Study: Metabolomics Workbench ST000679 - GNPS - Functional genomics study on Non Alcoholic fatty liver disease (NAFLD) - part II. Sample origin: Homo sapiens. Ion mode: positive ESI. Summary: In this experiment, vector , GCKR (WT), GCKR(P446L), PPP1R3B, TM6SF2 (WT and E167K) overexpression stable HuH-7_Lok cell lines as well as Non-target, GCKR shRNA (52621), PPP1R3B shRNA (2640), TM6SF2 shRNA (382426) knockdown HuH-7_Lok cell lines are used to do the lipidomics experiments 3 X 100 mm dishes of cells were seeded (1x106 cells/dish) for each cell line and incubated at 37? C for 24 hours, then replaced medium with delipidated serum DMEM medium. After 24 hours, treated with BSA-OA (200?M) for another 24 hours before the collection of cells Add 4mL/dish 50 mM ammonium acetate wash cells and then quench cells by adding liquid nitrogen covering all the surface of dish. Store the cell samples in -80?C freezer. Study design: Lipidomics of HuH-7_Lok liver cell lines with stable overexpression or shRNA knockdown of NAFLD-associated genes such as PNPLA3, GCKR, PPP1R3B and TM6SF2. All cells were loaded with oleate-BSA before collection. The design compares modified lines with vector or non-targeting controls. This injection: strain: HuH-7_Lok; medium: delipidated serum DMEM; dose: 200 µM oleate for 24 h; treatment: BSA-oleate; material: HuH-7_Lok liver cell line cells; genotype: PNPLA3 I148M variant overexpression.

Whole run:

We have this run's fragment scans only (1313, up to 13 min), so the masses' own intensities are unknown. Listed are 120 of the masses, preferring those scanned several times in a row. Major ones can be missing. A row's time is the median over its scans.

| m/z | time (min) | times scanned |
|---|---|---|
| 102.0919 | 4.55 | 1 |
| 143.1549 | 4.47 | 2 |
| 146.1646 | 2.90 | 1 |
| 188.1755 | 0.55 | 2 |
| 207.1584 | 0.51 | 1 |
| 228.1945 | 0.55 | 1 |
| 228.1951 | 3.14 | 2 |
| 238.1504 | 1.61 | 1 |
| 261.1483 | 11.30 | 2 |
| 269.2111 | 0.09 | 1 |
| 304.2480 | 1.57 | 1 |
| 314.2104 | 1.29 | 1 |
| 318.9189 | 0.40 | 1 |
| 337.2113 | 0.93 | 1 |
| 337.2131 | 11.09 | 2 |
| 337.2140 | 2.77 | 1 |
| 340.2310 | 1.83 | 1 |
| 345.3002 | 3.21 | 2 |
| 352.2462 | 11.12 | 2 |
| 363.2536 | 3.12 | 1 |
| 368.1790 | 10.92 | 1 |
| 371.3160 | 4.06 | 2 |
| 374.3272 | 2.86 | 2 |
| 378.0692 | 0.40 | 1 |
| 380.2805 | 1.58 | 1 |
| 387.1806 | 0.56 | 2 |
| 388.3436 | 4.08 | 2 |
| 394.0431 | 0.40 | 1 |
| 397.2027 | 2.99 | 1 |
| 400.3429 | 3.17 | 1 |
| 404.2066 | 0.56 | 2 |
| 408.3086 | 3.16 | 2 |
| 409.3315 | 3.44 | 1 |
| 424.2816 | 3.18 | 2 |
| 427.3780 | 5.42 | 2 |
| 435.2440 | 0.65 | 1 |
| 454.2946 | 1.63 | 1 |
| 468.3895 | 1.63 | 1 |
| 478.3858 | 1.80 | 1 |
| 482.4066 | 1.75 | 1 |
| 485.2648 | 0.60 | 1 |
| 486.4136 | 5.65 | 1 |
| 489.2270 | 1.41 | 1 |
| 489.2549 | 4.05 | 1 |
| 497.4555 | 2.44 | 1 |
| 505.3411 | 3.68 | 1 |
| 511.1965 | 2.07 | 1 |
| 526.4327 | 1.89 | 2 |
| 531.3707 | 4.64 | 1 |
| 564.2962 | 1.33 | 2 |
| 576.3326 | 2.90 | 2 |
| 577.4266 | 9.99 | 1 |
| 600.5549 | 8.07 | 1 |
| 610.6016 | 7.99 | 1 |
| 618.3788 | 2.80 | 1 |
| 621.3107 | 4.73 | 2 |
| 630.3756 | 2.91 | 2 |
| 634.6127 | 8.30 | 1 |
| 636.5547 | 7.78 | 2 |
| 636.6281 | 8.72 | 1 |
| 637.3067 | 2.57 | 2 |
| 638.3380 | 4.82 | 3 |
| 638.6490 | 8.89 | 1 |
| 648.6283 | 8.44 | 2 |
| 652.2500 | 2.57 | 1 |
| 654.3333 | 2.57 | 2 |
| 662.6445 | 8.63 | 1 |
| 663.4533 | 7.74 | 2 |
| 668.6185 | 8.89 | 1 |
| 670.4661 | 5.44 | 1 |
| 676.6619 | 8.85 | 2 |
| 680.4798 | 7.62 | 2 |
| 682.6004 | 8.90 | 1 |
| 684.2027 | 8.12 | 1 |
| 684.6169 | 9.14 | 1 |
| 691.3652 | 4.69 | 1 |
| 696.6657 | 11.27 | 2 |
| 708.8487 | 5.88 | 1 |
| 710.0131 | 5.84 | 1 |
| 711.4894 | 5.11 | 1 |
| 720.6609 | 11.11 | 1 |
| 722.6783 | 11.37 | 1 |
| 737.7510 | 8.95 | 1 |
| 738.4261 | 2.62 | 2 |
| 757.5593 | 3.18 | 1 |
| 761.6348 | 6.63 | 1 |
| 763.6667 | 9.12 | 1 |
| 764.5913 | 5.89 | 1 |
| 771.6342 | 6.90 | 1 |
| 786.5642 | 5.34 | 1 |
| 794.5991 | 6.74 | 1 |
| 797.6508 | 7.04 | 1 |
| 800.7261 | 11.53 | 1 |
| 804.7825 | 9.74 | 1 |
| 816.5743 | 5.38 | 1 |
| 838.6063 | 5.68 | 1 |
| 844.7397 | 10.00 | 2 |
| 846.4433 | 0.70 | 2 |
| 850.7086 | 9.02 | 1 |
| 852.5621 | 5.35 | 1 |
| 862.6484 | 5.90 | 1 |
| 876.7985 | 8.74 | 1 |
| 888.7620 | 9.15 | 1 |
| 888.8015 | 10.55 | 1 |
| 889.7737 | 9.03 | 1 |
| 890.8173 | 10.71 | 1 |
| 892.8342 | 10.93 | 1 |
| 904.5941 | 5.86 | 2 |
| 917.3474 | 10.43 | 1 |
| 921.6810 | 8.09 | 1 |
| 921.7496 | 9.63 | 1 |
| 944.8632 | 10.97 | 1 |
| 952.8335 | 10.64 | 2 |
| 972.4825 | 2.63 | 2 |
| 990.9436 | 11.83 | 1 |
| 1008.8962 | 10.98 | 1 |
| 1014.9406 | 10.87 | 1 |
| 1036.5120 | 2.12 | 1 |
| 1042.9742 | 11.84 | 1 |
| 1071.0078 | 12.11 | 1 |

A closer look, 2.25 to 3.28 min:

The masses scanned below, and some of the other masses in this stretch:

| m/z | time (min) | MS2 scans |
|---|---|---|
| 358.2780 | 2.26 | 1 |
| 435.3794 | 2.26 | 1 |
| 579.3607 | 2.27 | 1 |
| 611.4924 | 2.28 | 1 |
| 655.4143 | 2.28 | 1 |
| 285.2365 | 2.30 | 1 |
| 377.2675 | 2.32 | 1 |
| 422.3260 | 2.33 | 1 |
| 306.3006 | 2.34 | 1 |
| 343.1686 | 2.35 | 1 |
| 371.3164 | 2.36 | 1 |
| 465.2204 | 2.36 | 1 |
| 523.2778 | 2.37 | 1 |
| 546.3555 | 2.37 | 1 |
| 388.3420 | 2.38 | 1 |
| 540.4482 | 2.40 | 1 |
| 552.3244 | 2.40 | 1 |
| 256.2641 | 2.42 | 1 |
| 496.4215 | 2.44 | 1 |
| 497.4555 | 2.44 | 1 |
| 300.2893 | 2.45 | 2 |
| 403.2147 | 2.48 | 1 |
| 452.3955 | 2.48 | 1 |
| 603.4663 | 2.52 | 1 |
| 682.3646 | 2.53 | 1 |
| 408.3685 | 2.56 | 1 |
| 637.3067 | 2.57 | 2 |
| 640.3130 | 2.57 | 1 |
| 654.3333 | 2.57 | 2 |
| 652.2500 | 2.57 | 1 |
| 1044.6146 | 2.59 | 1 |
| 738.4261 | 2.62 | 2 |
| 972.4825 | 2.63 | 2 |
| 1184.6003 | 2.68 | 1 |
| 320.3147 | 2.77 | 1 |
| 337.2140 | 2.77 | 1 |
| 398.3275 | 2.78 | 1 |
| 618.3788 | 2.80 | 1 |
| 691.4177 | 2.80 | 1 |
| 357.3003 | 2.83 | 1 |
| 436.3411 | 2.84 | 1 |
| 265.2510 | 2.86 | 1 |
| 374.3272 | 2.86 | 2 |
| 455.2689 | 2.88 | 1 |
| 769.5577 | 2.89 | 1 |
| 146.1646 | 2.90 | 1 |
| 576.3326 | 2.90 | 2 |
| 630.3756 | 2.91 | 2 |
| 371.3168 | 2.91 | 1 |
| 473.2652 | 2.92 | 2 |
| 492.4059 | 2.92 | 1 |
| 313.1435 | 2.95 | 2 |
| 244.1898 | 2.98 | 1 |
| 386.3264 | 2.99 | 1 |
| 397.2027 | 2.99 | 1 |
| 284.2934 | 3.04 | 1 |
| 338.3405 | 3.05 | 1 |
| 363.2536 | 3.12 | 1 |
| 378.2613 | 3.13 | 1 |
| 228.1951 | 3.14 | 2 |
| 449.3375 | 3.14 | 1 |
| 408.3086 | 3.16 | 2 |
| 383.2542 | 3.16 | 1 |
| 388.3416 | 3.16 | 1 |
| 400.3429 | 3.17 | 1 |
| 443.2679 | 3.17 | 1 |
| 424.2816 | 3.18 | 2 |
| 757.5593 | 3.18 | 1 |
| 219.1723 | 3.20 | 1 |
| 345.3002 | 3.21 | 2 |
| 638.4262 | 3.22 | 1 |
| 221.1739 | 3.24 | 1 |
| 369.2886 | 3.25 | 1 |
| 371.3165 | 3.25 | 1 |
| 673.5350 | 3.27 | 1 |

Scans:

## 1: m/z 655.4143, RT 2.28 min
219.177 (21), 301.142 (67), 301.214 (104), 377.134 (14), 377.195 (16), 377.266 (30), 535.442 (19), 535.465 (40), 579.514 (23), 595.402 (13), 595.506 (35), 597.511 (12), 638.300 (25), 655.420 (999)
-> No confident match or formula.

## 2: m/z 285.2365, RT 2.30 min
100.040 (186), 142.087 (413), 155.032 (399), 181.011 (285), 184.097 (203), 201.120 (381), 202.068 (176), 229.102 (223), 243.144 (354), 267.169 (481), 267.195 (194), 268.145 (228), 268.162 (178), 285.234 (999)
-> Unknown.

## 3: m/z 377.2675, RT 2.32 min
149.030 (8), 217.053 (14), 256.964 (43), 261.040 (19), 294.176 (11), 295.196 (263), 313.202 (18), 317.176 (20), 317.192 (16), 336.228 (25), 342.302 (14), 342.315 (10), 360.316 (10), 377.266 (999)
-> Ion formula probably C21H38NaO4+. This ion alone may not settle the call.

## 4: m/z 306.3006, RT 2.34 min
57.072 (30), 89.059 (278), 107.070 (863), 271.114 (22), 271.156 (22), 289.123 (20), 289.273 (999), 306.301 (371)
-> Likely formula C17H36O3 ([M+NH4]+, ion C17H40NO3+). Likely class: Organooxygen compounds.
Chance of each structure for C17H36O3 [M+NH4]+:
2-(2-tridecoxyethoxy)ethanol, CCCCCCCCCCCCCOCCOCCO, p=0.44
2-[2-(11-methyldodecoxy)ethoxy]ethanol, CC(C)CCCCCCCCCCOCCOCCO, p=0.03
not listed, p=0.53
Annotated peaks:
306.301 precursor
289.273 C17H37O3+
107.070 C4H11O3+

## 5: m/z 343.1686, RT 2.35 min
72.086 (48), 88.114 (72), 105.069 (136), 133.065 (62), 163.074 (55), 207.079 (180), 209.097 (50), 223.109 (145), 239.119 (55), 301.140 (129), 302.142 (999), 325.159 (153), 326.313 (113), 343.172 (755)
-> Mass differences fit H2O to 325.159. Formula candidates: C16H27N2O4S+, score 0.44.

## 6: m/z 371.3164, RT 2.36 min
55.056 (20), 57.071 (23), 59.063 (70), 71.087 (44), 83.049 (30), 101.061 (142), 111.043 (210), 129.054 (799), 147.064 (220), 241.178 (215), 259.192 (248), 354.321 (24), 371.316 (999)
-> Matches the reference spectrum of Di(2-ethylhexyl) adipate. Formula C22H42O4, ion [M+H]+, structure CCCCC(CC)COC(=O)CCCCC(=O)OCC(CC)CCCC. Belongs to Lipids and lipid-like molecules / Fatty Acyls.
Annotated peaks:
371.316 precursor
259.192 C14H27O4+ from *OC(=O)CCCCC(=O)OCC(CC)CCCC
241.178 C14H25O3+ from *C(=O)CCCCC(=O)OCC(CC)CCCC
147.064 C6H11O4+
129.054 C6H9O3+
111.043 C6H7O2+
101.061 C5H9O2+
83.049 C5H7O+
71.087 C5H11+
57.071 C4H9+ from *CCCC

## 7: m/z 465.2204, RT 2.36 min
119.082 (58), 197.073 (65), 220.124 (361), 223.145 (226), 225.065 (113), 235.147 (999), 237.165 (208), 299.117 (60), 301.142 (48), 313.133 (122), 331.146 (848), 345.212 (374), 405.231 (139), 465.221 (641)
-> Formula candidates: C27H33N2O3S+, score 0.22.

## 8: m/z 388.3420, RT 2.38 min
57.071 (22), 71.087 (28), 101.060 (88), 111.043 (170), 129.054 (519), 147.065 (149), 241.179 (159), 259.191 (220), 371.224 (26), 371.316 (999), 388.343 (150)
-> Elutes with scan 6, and together they fit one molecule, C22H42O4, as [M+H]+ there and [M+NH4]+ here. So this ion is probably C22H46NO4+.
Annotated peaks:
388.343 precursor
371.316 C22H43O4+
259.191 C14H27O4+
147.065 C6H11O4+
129.054 C6H9O3+
111.043 C6H7O2+
101.060 C5H9O2+

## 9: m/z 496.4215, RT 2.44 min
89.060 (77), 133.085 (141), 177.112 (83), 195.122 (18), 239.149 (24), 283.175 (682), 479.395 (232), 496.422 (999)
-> Likely formula C26H54O7 ([M+NH4]+, ion C26H58NO7+). Likely class: Organooxygen compounds.
Annotated peaks:
496.422 precursor
479.395 C26H55O7+
283.175 C12H27O7+

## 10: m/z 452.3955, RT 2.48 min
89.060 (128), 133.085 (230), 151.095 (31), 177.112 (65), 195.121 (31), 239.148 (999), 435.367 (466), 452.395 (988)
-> Likely formula C24H50O6 ([M+NH4]+, ion C24H54NO6+). Likely class: Organooxygen compounds.
Chance of each structure for C24H50O6 [M+NH4]+:
CCCCCCCCCCCCCCOCCOCCOCCOCCOCCO, p=0.43
CCCCCCCCCCCCC(C)OCCOCCOCCOCCOCCO (in silico), p=0.05
not listed, p=0.52
Annotated peaks:
452.395 precursor
435.367 C24H51O6+
239.148 C10H23O6+

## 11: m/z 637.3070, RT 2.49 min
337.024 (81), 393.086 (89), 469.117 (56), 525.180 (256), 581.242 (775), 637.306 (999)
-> Ion formula probably C33H51O8P2+. This ion alone may not settle the call.
Annotated peaks:
637.306 precursor
581.242 C29H43O8P2+
525.180 C25H35O8P2+
469.117 C21H27O8P2+
393.086 C15H23O8P2+

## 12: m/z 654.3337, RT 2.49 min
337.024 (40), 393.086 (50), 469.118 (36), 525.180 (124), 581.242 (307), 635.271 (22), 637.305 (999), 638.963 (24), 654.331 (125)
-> [M+NH4]+ of C33H50O8P2; best candidate, uncertain: CC(C)(C)c1ccc(OP2(=O)OCC3(CO2)COP(=O)(Oc2ccc(C(C)(C)C)cc2C(C)(C)C)OC3)c(C(C)(C)C)c1.
Chance of each structure for C33H50O8P2 [M+NH4]+:
CC(C)(C)c1ccc(OP2(=O)OCC3(CO2)COP(=O)(Oc2ccc(C(C)(C)C)cc2C(C)(C)C)OC3)c(C(C)(C)C)c1, p=0.63
not listed, p=0.37
Annotated peaks:
654.331 precursor
637.305 C33H51O8P2+
581.242 C29H43O8P2+
525.180 C25H35O8P2+
393.086 C15H23O8P2+

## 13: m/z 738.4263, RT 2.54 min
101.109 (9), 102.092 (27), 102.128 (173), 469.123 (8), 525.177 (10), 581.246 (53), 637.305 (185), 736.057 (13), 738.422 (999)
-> Fragments with one fitting formula: 102.128 C6H16N+, 101.109 C5H13N2+.

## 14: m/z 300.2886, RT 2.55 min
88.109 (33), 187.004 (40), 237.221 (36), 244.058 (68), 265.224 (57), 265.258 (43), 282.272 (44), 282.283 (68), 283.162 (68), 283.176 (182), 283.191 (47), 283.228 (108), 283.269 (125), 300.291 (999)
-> Ion formula probably C18H38NO2+.

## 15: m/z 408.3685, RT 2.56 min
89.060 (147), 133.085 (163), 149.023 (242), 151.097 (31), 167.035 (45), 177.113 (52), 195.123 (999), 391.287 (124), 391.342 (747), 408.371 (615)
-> Likely formula C22H46O5 ([M+NH4]+, ion C22H50NO5+). Likely class: Organooxygen compounds.
Chance of each structure for C22H46O5 [M+NH4]+:
2-[2-[2-(2-tetradecoxyethoxy)ethoxy]ethoxy]ethanol, CCCCCCCCCCCCCCOCCOCCOCCOCCO, p=0.50
not listed, p=0.50
Annotated peaks:
408.371 precursor
391.342 C22H47O5+
195.123 C8H19O5+

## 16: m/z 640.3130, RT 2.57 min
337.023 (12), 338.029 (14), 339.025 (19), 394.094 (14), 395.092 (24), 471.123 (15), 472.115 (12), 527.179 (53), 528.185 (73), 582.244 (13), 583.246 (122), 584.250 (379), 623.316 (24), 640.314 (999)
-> Mass differences fit C4H8 to 584.250. Formula candidates: C30H51NNaO10S+, score 0.11.

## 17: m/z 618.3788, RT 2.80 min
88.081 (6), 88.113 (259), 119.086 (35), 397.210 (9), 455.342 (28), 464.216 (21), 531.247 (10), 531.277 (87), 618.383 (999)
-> Fragments with one fitting formula: 119.086 C9H11+, 88.113 C5H14N+.

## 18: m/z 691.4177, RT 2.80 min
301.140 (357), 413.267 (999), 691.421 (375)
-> Ion formula probably C40H60NaO8+.
Annotated peaks:
691.421 precursor
301.140 C16H22NaO4+

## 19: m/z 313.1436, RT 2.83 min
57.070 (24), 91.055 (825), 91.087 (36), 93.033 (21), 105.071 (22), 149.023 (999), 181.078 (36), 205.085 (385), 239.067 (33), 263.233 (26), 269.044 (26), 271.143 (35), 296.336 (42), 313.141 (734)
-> [M+H]+ of C19H20O4; probably Benzyl butyl phthalate, CCCCOC(=O)c1ccccc1C(=O)OCc1ccccc1 or a near isomer. Likely class: Benzene and substituted derivatives.
Chance of each structure for C19H20O4 [M+H]+:
Benzyl butyl phthalate, CCCCOC(=O)c1ccccc1C(=O)OCc1ccccc1, p=0.44
not listed, p=0.56
Annotated peaks:
313.141 precursor
205.085 C12H13O3+
149.023 C8H5O3+
91.055 C7H7+

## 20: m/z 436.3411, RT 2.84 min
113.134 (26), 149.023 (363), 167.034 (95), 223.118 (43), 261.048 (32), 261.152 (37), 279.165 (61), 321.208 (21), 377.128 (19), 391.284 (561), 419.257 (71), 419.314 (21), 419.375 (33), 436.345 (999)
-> Ion formula probably C26H46NO4+. This spectrum alone may not be enough to confirm it.
Annotated peaks:
436.345 precursor
391.284 C24H39O4+
167.034 C8H7O4+
149.023 C8H5O3+

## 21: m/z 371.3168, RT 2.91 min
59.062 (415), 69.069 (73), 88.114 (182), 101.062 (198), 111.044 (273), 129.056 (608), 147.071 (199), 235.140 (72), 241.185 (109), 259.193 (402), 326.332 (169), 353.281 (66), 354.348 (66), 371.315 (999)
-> The ion is C22H43O4+. A better scan would help confirm this.

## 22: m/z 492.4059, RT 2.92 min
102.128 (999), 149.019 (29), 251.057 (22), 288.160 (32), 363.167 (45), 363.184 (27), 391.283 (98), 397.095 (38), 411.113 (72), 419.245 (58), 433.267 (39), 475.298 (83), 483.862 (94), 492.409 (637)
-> Fragments with one fitting formula: 102.128 C6H16N+. Formula candidates: C30H54NO4+, score 0.16.

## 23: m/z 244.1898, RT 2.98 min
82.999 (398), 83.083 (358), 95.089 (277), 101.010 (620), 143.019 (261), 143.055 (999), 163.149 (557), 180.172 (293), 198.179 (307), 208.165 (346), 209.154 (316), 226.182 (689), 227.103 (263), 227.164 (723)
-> Ion formula probably C13H26NO3+.

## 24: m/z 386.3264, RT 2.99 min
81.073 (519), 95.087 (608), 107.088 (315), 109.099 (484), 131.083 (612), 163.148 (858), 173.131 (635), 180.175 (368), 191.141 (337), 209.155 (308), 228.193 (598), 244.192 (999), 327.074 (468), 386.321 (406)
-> Ion formula probably C22H44NO4+. A better scan would help confirm this.

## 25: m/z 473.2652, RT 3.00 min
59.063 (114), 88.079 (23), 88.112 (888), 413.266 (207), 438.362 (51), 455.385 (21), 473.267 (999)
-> Fragments with one fitting formula: 88.112 C5H14N+. Formula candidates: C26H37N2O6+, score 0.15.

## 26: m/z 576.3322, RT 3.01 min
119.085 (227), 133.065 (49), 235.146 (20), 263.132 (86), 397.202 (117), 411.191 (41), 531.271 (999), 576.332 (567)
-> Mass differences fit C2H7N to 531.271. Fragments with one fitting formula: 119.085 C9H11+.

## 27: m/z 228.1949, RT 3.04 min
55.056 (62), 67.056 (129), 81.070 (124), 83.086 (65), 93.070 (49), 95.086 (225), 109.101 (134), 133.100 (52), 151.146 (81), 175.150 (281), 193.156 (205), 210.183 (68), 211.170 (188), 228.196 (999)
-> The ion is C13H26NO2+. A better scan would help confirm this.

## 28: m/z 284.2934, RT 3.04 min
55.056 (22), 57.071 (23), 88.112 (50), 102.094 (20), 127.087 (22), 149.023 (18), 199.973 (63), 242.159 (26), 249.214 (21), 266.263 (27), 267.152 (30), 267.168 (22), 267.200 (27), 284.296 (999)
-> Fragments with one fitting formula: 88.112 C5H14N+.

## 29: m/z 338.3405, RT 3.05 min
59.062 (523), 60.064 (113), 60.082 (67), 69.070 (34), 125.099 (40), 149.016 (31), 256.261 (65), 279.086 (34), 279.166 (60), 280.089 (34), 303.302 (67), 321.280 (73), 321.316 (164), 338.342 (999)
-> Ion formula probably C22H44NO+. This spectrum alone may not be enough to confirm it.

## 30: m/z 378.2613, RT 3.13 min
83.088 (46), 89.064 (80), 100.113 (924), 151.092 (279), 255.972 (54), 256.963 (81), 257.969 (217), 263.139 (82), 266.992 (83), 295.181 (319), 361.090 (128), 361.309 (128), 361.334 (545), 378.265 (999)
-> Ion formula probably C22H36NO4+. A better scan would help confirm this.

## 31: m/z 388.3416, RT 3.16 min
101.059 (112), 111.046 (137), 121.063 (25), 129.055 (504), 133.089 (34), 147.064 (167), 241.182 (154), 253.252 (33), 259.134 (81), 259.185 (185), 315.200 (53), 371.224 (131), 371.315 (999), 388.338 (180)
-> Ion formula probably C22H46NO4+. This ion alone may not settle the call.
Annotated peaks:
388.338 precursor
371.315 C22H43O4+
147.064 C6H11O4+
129.055 C6H9O3+
101.059 C5H9O2+

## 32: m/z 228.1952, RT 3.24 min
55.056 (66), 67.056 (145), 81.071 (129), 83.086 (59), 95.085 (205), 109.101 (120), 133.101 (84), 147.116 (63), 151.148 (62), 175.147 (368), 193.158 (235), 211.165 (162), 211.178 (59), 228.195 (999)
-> The ion is C13H26NO2+. Likely class: Fatty Acyls.
Annotated peaks:
228.195 precursor
193.158 C13H21O+
175.147 C13H19+
151.148 C11H19+
147.116 C11H15+
133.101 C10H13+
109.101 C8H13+
95.085 C7H11+
83.086 C6H11+
81.071 C6H9+

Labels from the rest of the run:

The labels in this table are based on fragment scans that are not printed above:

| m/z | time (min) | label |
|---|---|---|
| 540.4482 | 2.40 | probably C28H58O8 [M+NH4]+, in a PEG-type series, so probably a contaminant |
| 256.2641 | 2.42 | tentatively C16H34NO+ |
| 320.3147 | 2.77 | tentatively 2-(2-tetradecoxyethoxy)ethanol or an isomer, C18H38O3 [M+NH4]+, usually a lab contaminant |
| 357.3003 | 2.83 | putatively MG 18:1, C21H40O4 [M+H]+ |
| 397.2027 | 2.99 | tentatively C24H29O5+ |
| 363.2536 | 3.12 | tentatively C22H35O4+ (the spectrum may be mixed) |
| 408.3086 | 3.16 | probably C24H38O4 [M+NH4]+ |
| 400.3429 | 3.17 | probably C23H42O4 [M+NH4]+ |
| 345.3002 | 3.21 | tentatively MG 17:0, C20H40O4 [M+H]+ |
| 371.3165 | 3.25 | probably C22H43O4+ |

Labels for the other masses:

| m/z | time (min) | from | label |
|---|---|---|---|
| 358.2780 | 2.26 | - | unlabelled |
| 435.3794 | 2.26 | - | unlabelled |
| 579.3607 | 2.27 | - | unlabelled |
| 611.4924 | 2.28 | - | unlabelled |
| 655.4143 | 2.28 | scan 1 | unlabelled |
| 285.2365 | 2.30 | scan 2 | unlabelled |
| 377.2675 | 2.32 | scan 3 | tentatively C21H38NaO4+ |
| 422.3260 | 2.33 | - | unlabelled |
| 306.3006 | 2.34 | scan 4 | probably C17H36O3 [M+NH4]+, in a PEG-type series, so probably a contaminant |
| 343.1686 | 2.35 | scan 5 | unlabelled |
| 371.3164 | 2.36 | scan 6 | putatively Di(2-ethylhexyl) adipate, C22H42O4 [M+H]+, usually a lab contaminant |
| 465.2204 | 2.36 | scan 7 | unlabelled |
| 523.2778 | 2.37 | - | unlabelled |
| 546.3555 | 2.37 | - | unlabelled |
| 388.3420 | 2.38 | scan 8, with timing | probably [M+NH4]+ of the molecule that gives 371.3164 (putatively Di(2-ethylhexyl) adipate), usually a lab contaminant |
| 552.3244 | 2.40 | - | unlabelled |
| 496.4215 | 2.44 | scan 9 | probably C26H54O7 [M+NH4]+, in a PEG-type series, so probably a contaminant |
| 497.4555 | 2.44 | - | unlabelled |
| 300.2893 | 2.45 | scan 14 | tentatively C18H38NO2+ |
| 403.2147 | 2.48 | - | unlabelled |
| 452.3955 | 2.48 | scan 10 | probably C24H50O6 [M+NH4]+, in a PEG-type series, so probably a contaminant |
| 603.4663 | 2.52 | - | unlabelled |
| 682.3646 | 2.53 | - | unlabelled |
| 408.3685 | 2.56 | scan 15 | probably C22H46O5 [M+NH4]+, in a PEG-type series, so probably a contaminant |
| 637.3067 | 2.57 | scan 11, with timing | probably [M+H]+ of the molecule that gives 654.3333 (C33H50O8P2), usually a lab contaminant |
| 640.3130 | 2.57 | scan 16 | unlabelled |
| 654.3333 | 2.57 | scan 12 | tentatively CC(C)(C)c1ccc(OP2(=O)OCC3(CO2)COP(=O)(Oc2ccc(C(C)(C)C)cc2C(C)(C)C)OC3)c(C(C)(C)C)c1, C33H50O8P2 [M+NH4]+, usually a lab contaminant |
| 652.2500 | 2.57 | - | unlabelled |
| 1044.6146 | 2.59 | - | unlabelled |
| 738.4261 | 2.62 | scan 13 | unlabelled |
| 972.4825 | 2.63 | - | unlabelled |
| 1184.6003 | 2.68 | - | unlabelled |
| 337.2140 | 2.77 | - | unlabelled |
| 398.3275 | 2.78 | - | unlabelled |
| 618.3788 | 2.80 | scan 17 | unlabelled |
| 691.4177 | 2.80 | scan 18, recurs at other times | tentatively C40H60NaO8+ (perhaps background, or a peak's tail) |
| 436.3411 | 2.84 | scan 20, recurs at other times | tentatively C26H46NO4+ (perhaps background, or a peak's tail) |
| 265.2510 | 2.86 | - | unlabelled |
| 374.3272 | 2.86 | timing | probably [M+NH4]+ of the molecule that gives 357.3003 (putatively MG 18:1) |
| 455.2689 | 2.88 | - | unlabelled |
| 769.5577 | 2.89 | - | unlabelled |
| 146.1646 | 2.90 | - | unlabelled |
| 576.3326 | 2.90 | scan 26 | unlabelled |
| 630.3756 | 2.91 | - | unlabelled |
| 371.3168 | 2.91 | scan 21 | probably C22H43O4+ |
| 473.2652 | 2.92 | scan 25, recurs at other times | unlabelled (perhaps background, or a peak's tail) |
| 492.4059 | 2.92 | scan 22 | unlabelled |
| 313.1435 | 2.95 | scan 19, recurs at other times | likely Benzyl butyl phthalate or an isomer, C19H20O4 [M+H]+, usually a lab contaminant (perhaps background, or a peak's tail) |
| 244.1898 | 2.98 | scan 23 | tentatively C13H26NO3+ |
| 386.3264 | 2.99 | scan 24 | tentatively C22H44NO4+ |
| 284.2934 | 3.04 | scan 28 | unlabelled |
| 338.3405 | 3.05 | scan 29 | tentatively C22H44NO+ |
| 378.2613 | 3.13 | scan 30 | tentatively C22H36NO4+ |
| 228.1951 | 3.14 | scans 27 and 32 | probably C13H26NO2+ |
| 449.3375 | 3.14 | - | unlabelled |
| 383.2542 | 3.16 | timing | probably [M+K]+ of the molecule that gives 345.3002 (tentatively MG 17:0) |
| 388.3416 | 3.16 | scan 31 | tentatively C22H46NO4+ |
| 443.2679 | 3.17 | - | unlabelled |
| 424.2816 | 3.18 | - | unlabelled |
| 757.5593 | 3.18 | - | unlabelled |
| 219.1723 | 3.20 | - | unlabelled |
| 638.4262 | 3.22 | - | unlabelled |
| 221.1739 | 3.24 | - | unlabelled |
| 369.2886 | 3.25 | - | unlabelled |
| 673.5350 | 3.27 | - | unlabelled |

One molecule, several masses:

- At 2.36 min, 2 masses probably come from one molecule, putatively Di(2-ethylhexyl) adipate (C22H42O4), usually a lab contaminant: 371.3164 [M+H]+ and 388.3420 [M+NH4]+.
- At 2.57 min, 2 masses probably come from one molecule, tentatively CC(C)(C)c1ccc(OP2(=O)OCC3(CO2)COP(=O)(Oc2ccc(C(C)(C)C)cc2C(C)(C)C)OC3)c(C(C)(C)C)c1 (C33H50O8P2), usually a lab contaminant: 654.3333 [M+NH4]+ and 637.3067 [M+H]+.
- At 2.83 min, 2 masses probably come from one molecule, putatively MG 18:1 (C21H40O4): 357.3003 [M+H]+ and 374.3272 [M+NH4]+.
- At 3.21 min, 2 masses probably come from one molecule, tentatively MG 17:0 (C20H40O4): 345.3002 [M+H]+ and 383.2542 [M+K]+.